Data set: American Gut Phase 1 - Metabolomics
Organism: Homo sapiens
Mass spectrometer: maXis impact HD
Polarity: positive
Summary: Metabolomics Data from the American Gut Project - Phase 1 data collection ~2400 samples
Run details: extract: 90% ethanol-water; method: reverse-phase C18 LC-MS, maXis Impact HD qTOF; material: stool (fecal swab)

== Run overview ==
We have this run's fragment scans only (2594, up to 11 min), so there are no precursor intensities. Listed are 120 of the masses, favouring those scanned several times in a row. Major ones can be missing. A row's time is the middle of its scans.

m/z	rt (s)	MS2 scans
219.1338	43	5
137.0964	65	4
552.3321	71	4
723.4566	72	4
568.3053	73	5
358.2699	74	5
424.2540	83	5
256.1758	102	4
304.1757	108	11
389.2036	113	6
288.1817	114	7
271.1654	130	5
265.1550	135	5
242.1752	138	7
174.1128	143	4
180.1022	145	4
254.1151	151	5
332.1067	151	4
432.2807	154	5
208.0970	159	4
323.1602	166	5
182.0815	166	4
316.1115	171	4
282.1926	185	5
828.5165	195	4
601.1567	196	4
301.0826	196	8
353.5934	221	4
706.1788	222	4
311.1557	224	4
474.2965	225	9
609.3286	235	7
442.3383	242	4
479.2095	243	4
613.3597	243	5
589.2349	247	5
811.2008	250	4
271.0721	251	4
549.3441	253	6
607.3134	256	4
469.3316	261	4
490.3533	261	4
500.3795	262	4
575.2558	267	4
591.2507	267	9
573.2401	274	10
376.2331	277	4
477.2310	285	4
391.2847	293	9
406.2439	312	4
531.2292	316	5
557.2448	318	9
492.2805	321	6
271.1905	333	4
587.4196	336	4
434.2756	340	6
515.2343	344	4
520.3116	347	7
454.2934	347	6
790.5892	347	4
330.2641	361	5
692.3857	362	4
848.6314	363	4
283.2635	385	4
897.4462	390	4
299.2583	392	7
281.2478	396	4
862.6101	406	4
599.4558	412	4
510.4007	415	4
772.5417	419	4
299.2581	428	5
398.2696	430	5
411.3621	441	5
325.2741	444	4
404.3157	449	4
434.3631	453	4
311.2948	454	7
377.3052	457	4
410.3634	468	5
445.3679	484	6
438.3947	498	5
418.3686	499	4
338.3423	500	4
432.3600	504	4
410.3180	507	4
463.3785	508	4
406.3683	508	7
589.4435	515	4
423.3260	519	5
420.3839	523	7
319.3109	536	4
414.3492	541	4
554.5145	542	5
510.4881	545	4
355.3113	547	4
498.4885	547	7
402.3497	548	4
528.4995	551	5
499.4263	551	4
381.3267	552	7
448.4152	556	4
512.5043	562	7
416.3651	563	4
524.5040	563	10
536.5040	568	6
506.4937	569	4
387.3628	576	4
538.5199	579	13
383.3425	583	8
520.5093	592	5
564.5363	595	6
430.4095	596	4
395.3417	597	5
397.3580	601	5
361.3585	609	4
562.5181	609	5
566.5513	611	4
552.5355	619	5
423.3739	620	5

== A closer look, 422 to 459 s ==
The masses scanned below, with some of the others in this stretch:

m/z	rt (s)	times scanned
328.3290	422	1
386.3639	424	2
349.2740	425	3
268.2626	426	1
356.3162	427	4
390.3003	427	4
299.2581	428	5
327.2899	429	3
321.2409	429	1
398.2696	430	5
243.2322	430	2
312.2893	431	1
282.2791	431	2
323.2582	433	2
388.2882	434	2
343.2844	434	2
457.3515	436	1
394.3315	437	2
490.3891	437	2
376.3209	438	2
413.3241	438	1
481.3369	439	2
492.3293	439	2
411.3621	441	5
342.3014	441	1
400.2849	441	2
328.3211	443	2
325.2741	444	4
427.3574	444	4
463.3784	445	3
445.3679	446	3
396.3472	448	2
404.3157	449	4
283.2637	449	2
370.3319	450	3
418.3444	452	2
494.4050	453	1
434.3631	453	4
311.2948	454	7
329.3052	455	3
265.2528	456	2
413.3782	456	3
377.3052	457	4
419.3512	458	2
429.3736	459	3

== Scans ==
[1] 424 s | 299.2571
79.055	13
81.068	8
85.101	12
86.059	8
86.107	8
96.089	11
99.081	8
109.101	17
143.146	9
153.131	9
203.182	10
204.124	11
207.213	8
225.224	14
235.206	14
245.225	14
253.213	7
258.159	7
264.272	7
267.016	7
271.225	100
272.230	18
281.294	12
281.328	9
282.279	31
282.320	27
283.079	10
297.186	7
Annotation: Ion formula probably C18H35O3+. This scan alone may not settle the call.

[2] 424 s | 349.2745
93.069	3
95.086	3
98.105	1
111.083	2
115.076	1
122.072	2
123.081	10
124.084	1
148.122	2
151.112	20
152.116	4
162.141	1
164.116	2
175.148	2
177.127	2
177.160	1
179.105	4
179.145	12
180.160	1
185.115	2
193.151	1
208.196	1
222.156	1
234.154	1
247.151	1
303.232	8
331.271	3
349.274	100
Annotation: Ion formula probably C22H37O3+.
Assigned peaks: 93.069 = C7H9+ | 95.086 = C7H11+ | 115.076 = C6H11O2+ | 122.072 = C8H10O+• | 123.081 = C8H11O+ | 151.112 = C10H15O+ | 175.148 = C13H19+ | 177.127 = C12H17O+ | 303.232 = C20H31O2+ (C2H6O lost) | 349.274 = precursor

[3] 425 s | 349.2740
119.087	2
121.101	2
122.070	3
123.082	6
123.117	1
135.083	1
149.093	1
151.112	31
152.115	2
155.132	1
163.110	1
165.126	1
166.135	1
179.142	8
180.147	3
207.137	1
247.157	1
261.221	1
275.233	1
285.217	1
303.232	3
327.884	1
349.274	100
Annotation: The ion is C22H37O3+. This scan alone may not settle the call.
Assigned peaks: 121.101 = C9H13+ | 151.112 = C10H15O+ | 179.142 = C12H19O+ | 261.221 = C18H29O+ (C4H8O2 lost) | 303.232 = C20H31O2+ (C2H6O lost) | 349.274 = precursor

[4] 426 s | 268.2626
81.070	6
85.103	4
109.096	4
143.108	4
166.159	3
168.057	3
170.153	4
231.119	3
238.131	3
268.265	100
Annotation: Ion formula probably C17H34NO+. May be an in-source fragment.

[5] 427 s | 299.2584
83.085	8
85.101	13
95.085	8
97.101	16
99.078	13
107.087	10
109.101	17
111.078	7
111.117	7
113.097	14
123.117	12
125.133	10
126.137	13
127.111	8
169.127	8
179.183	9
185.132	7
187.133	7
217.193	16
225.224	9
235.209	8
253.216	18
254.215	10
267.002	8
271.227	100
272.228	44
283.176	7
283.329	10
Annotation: The ion is C18H35O3+.
Assigned peaks: 83.085 = C6H11+ | 85.101 = C6H13+ | 95.085 = C7H11+ | 97.101 = C7H13+ | 109.101 = C8H13+ | 111.117 = C8H15+ | 113.097 = C7H13O+ | 123.117 = C9H15+ | 125.133 = C9H17+ | 127.111 = C8H15O+ | 187.133 = C10H19O3+ | 253.216 = C16H29O2+ (C2H6O lost) | 271.227 = C16H31O3+ (C2H4 lost)

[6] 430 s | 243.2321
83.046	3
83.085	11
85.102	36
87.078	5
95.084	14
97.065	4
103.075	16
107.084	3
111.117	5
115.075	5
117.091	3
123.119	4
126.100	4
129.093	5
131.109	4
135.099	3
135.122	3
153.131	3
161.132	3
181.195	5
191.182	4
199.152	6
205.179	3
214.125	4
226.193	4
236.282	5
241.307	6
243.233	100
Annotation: Likely formula C15H30O2 ([M+H]+, ion C15H31O2+). Class: Fatty Acyls.
Assigned peaks: 83.085 = C6H11+ | 85.102 = C6H13+ | 97.065 = C6H9O+ | 103.075 = C5H11O2+ | 111.117 = C8H15+ | 115.075 = C6H11O2+ | 117.091 = C6H13O2+ | 181.195 = C13H25+ (C2H6O2 lost) | 243.233 = precursor
Possible structures for C15H30O2 [M+H]+ (probability): Methyl tetradecanoate, CCCCCCCCCCCCCC(=O)OC (0.47) | not listed (0.53)

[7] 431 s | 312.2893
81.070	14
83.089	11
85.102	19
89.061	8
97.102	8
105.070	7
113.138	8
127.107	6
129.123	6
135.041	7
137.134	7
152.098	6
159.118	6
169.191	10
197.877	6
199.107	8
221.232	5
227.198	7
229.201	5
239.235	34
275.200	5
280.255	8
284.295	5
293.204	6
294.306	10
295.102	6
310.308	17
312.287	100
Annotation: Losses from the precursor: CO to 284.295. Small ions: 105.070 C8H9+, 85.102 C6H13+, 81.070 C6H9+.

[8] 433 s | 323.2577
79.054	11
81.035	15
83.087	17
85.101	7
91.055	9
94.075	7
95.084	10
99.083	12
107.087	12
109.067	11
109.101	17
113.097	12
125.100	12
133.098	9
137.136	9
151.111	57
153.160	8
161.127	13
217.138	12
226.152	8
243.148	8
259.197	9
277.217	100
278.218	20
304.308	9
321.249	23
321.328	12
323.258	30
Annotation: Likely formula C20H34O3 ([M+H]+, ion C20H35O3+).
Assigned peaks: 79.054 = C6H7+ | 85.101 = C6H13+ | 91.055 = C7H7+ | 107.087 = C8H11+ | 109.101 = C8H13+ | 151.111 = C10H15O+ | 277.217 = C18H29O2+ (C2H6O lost) | 323.258 = precursor
Possible structures for C20H34O3 [M+H]+ (probability): CCCc1oc(CCCCCCCCCCC(=O)O)c(C)c1C (0.07) | ethyl 9-(5-butyl-3-methylfuran-2-yl)nonanoate, CCCCc1cc(C)c(CCCCCCCCC(=O)OCC)o1 (0.03) | not listed (0.90)

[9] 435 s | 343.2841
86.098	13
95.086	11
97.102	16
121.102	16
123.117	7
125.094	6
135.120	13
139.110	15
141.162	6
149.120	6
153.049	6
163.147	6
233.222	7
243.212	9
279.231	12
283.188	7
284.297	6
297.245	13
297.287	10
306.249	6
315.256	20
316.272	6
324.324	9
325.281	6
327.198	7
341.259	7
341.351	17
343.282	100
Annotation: Losses from the precursor: HCN to 316.272. Small ions: 123.117 C9H15+, 121.102 C9H13+, 97.102 C7H13+.

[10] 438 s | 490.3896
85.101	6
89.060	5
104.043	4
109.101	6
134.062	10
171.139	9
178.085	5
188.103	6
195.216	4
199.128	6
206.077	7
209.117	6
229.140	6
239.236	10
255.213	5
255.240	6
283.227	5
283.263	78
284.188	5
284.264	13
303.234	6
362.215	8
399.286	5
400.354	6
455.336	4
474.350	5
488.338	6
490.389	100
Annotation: The ion is C30H52NO4+.
Assigned peaks: 85.101 = C6H13+ | 109.101 = C8H13+ | 171.139 = C10H19O2+ | 209.117 = C12H17O3+ | 283.227 = C17H31O3+ | 283.263 = C18H35O2+ | 490.389 = precursor

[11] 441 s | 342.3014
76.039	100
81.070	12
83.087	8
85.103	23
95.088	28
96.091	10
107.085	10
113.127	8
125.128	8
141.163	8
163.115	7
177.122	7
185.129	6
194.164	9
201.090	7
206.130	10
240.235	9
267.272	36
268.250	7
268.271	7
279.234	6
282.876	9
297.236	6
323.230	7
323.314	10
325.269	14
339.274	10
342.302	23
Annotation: [M+H]+ of C20H39NO3; a weak lead is N-octadecanoyl-glycine, CCCCCCCCCCCCCCCCCC(=O)NCC(=O)O or something close to it. Class: Carboxylic acids and derivatives.
Assigned peaks: 76.039 = C2H6NO2+ | 81.070 = C6H9+ | 107.085 = C8H11+ | 342.302 = precursor

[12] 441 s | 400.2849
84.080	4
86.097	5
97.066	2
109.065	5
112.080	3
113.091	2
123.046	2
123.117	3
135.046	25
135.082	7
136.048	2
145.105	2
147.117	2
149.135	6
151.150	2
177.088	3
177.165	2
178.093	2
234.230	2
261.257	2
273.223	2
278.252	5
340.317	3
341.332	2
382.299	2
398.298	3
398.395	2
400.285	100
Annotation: The ion is C25H38NO3+.

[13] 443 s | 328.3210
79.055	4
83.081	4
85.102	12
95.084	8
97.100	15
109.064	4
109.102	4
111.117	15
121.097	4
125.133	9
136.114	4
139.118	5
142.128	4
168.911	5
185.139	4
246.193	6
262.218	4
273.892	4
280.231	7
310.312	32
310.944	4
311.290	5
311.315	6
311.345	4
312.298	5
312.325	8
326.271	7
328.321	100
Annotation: The ion is C20H42NO2+.

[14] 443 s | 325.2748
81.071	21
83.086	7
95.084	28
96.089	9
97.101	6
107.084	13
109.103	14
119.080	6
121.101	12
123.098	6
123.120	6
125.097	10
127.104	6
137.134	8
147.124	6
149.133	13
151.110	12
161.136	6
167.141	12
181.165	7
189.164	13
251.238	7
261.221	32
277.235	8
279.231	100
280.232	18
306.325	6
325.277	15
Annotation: Appears at about the same time as scan 11, and together they fit one molecule, C20H39NO3, as [M+H]+ there and [M+H-NH3]+ here. That would make the ion C20H37O3+.
Assigned peaks: 83.086 = C6H11+ | 97.101 = C7H13+ | 121.101 = C9H13+ | 125.097 = C8H13O+ | 149.133 = C11H17+ | 261.221 = C18H29O+ | 279.231 = C18H31O2+ (C2H6O lost) | 325.277 = precursor

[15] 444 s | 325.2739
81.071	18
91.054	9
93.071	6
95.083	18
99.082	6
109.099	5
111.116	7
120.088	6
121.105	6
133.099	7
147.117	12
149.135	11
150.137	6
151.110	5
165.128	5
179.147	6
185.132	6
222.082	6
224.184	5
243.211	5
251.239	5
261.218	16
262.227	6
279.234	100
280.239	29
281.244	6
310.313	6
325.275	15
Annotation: Elutes with scan 11, and together they fit one molecule, C20H39NO3, as [M+H]+ there and [M+H-NH3]+ here. The ion is then C20H37O3+.

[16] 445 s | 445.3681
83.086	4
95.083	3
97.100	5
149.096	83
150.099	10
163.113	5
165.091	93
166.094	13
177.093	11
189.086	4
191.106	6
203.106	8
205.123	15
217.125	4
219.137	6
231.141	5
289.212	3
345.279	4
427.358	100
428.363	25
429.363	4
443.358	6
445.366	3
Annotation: Likely formula C29H48O3 ([M+H]+, ion C29H49O3+). Class: Prenol lipids.
Assigned peaks: 83.086 = C6H11+ | 149.096 = C10H13O+ | 163.113 = C11H15O+ | 165.091 = C10H13O2+ | 191.106 = C12H15O2+ | 203.106 = C13H15O2+ | 205.123 = C13H17O2+ | 345.279 = C23H37O2+ | 427.358 = C29H47O2+ (H2O lost) | 445.366 = precursor
Possible structures for C29H48O3 [M+H]+ (probability): Cc1c(C)c2c(c(C)c1O)CC(=O)C(C)(CCCC(C)CCCC(C)CCCC(C)C)O2 (0.04) | Cc1c(C)c2c(c(C)c1O)CCC(C)(CCCC(C)CCCC(C)CCCC(C)C=O)O2 (in silico) (0.03) | Cc1c(C)c2c(c(C)c1O)CCC(C)(CCCC(C)CCCC(C)CCCC1(C)CO1)O2 (in silico) (0.03) | not listed (0.90)

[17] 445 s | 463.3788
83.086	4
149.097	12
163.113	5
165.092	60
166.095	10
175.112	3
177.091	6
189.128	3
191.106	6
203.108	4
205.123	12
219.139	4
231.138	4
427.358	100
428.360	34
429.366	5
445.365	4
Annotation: [M+H]+ of C29H50O4; a weak lead is Cc1c(C)c2c(c(C)c1O)CCC(C)(CCCC(C)CCCC(C)(O)CCCC(C)(C)O)O2 or something close to it. Class: Prenol lipids.
Assigned peaks: 149.097 = C10H13O+ | 163.113 = C11H15O+ | 165.092 = C10H13O2+ | 177.091 = C11H13O2+ | 191.106 = C12H15O2+ | 205.123 = C13H17O2+ | 219.139 = C14H19O2+ | 427.358 = C29H47O2+ (2 H2O lost)
Possible structures for C29H50O4 [M+H]+ (probability): Cc1c(C)c2c(c(C)c1O)CCC(C)(CCCC(C)CCCC(C)(O)CCCC(C)(C)O)O2 (0.37) | CC1=C(C)C(=O)C(CCC(C)(O)CCCC(C)CCCC(C)CCCC(C)(C)O)=C(C)C1=O (0.10) | Cc1c(C)c2c(c(C)c1O)CCC(C)(CCCC(C)CC(O)CC(C)CCCC(C)(C)O)O2 (0.09) | Cc1c(C)c2c(c(C)c1O)CC(O)C(C)(CCCC(C)CCCC(C)CCCC(C)CO)O2 (in silico) (0.04) | not listed (0.40)

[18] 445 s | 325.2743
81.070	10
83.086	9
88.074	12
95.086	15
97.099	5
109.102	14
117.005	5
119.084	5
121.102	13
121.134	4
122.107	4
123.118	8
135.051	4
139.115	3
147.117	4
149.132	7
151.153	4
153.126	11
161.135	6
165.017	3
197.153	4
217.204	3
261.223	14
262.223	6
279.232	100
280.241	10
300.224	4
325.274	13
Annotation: Elutes with scan 11, and together they fit one molecule, C20H39NO3, as [M+H]+ there and [M+H-NH3]+ here. So this ion is probably C20H37O3+.
Assigned peaks: 81.070 = C6H9+ | 83.086 = C6H11+ | 95.086 = C7H11+ | 109.102 = C8H13+ | 121.102 = C9H13+ | 123.118 = C9H15+ | 279.232 = C18H31O2+ (C2H6O lost) | 325.274 = precursor

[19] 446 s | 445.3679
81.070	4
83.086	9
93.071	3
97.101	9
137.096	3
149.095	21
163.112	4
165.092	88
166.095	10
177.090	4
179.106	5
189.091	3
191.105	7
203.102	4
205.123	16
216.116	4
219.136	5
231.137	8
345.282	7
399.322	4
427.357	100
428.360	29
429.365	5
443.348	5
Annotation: Comes out with scan 17, and together they fit one molecule, C29H50O4, as [M+H]+ there and [M+H-H2O]+ here. The ion is then C29H49O3+.
Assigned peaks: 83.086 = C6H11+ | 97.101 = C7H13+ | 165.092 = C10H13O2+ | 179.106 = C11H15O2+ | 205.123 = C13H17O2+ | 427.357 = C29H47O2+ (H2O lost)
Possible structures for C29H48O3 [M+H]+ (probability): Cc1c(C)c2c(c(C)c1O)CC(=O)C(C)(CCCC(C)CCCC(C)CCCC(C)C)O2 (0.04) | Cc1c(C)c2c(c(C)c1O)CCC(C)(CCCC(C)CCCC(C)CCCC(C)C=O)O2 (in silico) (0.03) | Cc1c(C)c2c(c(C)c1O)CCC(C)(CCCC(C)CCCC(C)CCCC1(C)CO1)O2 (in silico) (0.03) | not listed (0.90)

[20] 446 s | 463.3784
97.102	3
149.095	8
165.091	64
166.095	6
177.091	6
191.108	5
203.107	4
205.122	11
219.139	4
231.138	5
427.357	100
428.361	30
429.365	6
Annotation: [M+H]+ of C29H50O4; a weak lead is Cc1c(C)c2c(c(C)c1O)CCC(C)(CCCC(C)CCCC(C)(O)CCCC(C)(C)O)O2 or something close to it. Class: Prenol lipids.
Assigned peaks: 165.091 = C10H13O2+ | 177.091 = C11H13O2+ | 191.108 = C12H15O2+ | 203.107 = C13H15O2+ | 205.122 = C13H17O2+ | 219.139 = C14H19O2+ | 231.138 = C15H19O2+ | 427.357 = C29H47O2+ (2 H2O lost)
Possible structures for C29H50O4 [M+H]+ (probability): Cc1c(C)c2c(c(C)c1O)CCC(C)(CCCC(C)CCCC(C)(O)CCCC(C)(C)O)O2 (0.37) | CC1=C(C)C(=O)C(CCC(C)(O)CCCC(C)CCCC(C)CCCC(C)(C)O)=C(C)C1=O (0.10) | Cc1c(C)c2c(c(C)c1O)CCC(C)(CCCC(C)CC(O)CC(C)CCCC(C)(C)O)O2 (0.09) | Cc1c(C)c2c(c(C)c1O)CC(O)C(C)(CCCC(C)CCCC(C)CCCC(C)CO)O2 (in silico) (0.04) | not listed (0.40)

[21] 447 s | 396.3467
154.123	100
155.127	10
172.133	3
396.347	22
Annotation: Ion formula probably C24H46NO3+.
Assigned peaks: 154.123 = C9H16NO+ | 396.347 = precursor

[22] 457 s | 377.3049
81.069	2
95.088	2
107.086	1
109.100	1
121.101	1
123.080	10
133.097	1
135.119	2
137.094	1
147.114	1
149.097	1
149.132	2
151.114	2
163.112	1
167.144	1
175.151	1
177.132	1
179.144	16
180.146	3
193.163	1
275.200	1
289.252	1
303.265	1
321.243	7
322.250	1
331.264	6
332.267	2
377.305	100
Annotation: Losses from the precursor: C2H6O to 331.264, C4H8 to 321.243. Ranked ion formulas (unconfirmed): C24H41O3+, score 0.94. If C24H41O3+: assigned ions: 331.264 C22H35O2+, 321.243 C20H33O3+, 289.252 C20H33O+, 275.200 C18H27O2+, 179.144 C12H19O+, 167.144 C11H19O+, 163.112 C11H15O+, 149.132 C11H17+, 149.097 C10H13O+, 123.080 C8H11O+, 121.101 C9H13+, 107.086 C8H11+.

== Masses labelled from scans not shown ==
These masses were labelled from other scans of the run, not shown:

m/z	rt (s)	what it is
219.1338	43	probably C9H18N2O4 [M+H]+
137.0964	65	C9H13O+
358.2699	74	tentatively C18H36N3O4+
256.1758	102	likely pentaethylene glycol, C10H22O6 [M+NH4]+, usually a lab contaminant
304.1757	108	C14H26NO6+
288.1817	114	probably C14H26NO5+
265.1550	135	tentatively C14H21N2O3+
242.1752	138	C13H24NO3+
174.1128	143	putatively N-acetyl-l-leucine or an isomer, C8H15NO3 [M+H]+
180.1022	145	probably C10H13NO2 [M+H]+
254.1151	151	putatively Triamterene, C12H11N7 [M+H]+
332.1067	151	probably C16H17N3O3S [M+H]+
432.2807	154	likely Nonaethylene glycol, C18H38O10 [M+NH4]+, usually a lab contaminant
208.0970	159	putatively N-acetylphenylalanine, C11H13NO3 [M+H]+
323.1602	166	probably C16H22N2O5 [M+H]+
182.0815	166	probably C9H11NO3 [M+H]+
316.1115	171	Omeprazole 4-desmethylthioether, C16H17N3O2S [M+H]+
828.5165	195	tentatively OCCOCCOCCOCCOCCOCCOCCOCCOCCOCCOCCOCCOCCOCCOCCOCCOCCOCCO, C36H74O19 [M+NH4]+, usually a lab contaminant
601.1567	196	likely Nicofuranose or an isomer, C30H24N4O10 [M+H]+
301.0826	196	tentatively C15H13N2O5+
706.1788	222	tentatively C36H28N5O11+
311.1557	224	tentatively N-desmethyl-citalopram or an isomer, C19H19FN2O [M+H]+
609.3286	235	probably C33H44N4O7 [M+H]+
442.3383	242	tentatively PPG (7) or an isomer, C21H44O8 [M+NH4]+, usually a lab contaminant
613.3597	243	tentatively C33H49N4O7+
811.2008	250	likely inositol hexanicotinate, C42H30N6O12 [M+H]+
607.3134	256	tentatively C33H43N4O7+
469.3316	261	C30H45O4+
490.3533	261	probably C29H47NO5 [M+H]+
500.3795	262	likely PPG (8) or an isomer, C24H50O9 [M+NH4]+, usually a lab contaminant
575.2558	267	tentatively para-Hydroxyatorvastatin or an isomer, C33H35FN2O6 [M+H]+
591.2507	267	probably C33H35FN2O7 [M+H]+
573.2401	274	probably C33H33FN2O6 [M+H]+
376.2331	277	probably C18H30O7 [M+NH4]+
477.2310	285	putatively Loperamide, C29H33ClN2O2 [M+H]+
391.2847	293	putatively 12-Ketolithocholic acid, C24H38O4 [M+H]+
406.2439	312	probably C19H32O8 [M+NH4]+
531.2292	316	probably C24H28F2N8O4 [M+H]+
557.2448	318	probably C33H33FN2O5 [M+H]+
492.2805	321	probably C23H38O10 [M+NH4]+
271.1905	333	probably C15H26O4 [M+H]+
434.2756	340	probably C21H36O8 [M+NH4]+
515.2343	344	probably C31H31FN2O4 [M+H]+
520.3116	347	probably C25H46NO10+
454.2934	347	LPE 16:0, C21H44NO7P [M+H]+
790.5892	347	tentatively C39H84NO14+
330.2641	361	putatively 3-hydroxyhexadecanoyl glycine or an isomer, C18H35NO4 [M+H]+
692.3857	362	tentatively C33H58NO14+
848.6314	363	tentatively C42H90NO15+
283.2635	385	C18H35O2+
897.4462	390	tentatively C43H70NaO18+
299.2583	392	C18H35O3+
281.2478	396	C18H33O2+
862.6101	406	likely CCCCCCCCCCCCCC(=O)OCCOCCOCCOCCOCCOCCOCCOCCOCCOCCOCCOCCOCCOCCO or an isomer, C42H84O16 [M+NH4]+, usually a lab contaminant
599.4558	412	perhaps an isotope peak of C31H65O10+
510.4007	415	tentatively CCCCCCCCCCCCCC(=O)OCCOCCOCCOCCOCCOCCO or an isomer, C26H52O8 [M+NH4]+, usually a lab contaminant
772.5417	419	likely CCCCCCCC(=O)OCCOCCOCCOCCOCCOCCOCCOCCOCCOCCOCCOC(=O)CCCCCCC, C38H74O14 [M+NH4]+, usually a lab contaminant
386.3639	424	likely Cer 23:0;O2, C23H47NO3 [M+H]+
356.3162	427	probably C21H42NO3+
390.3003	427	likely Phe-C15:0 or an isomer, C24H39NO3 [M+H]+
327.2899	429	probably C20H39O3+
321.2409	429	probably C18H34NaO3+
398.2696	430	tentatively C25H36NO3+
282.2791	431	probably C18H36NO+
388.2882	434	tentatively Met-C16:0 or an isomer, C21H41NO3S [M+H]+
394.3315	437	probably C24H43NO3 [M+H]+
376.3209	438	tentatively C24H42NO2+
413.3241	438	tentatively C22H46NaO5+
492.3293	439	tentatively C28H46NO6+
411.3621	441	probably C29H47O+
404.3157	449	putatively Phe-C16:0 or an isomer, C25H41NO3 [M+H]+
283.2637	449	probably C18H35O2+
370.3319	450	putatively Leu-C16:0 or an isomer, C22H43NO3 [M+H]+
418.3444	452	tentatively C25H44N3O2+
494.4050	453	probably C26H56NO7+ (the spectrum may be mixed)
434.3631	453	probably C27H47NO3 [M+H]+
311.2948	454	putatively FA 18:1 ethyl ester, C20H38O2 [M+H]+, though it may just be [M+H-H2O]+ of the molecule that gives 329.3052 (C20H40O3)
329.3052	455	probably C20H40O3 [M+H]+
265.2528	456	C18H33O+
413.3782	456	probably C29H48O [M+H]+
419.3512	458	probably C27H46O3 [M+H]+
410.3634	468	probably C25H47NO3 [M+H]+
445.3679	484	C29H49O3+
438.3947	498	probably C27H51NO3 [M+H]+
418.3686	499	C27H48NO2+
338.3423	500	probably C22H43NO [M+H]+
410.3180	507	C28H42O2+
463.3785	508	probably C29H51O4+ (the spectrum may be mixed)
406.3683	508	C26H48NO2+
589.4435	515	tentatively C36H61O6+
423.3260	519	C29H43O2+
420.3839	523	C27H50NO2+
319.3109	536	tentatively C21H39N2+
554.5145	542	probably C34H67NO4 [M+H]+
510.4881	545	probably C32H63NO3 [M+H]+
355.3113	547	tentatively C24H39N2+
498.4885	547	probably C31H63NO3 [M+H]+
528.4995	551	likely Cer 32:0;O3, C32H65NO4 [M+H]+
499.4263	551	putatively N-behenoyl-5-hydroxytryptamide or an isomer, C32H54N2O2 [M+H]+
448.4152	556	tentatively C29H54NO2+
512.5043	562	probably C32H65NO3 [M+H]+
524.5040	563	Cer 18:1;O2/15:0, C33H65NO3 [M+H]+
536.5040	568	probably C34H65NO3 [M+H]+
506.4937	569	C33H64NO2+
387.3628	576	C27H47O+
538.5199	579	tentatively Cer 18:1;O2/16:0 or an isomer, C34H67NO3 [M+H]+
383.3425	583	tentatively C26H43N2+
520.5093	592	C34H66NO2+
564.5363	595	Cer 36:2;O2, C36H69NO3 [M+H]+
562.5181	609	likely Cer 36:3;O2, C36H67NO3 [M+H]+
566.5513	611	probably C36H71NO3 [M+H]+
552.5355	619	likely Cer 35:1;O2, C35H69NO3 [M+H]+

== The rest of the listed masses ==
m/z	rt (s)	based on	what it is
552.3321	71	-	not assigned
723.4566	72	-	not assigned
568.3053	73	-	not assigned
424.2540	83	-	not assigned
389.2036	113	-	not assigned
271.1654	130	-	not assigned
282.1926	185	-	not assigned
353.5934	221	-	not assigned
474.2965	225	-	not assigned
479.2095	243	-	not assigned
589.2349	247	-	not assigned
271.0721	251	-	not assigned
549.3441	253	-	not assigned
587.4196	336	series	probably a PEG-type polymer or detergent, one of a series 44.026 Da apart in neutral mass
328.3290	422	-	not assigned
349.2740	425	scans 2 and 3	tentatively C22H37O3+
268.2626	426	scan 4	tentatively C17H34NO+
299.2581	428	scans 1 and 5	tentatively C18H35O3+
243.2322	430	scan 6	probably C15H30O2 [M+H]+
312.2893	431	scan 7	not assigned
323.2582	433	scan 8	probably C20H34O3 [M+H]+
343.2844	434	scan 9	not assigned
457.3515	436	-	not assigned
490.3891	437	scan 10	C30H52NO4+
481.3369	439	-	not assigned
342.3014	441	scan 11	tentatively N-octadecanoyl-glycine or an isomer, C20H39NO3 [M+H]+
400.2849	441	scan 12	probably C25H38NO3+
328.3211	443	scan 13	probably C20H42NO2+
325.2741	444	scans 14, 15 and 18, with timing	probably [M+H-NH3]+ of the molecule that gives 342.3014 (tentatively N-octadecanoyl-glycine or an isomer)
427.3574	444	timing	probably [M+H-2H2O]+ of the molecule that gives 463.3784 (C29H50O4)
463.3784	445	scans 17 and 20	tentatively Cc1c(C)c2c(c(C)c1O)CCC(C)(CCCC(C)CCCC(C)(O)CCCC(C)(C)O)O2 or an isomer, C29H50O4 [M+H]+
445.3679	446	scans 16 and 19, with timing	probably [M+H-H2O]+ of the molecule that gives 463.3784 (C29H50O4)
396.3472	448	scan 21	tentatively C24H46NO3+
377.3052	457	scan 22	not assigned
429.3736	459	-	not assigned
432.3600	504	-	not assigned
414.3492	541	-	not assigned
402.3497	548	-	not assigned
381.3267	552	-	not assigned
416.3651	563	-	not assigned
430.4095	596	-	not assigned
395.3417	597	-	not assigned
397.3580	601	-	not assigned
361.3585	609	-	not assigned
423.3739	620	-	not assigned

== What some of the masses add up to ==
- At 441 s, 2 masses probably come from one molecule, tentatively N-octadecanoyl-glycine or an isomer (C20H39NO3): 342.3014 [M+H]+ and 325.2741 [M+H-NH3]+.
- At 445 s, 3 masses probably come from one molecule, tentatively Cc1c(C)c2c(c(C)c1O)CCC(C)(CCCC(C)CCCC(C)(O)CCCC(C)(C)O)O2 or an isomer (C29H50O4): 463.3784 [M+H]+, 445.3679 [M+H-H2O]+ and 427.3574 [M+H-2H2O]+.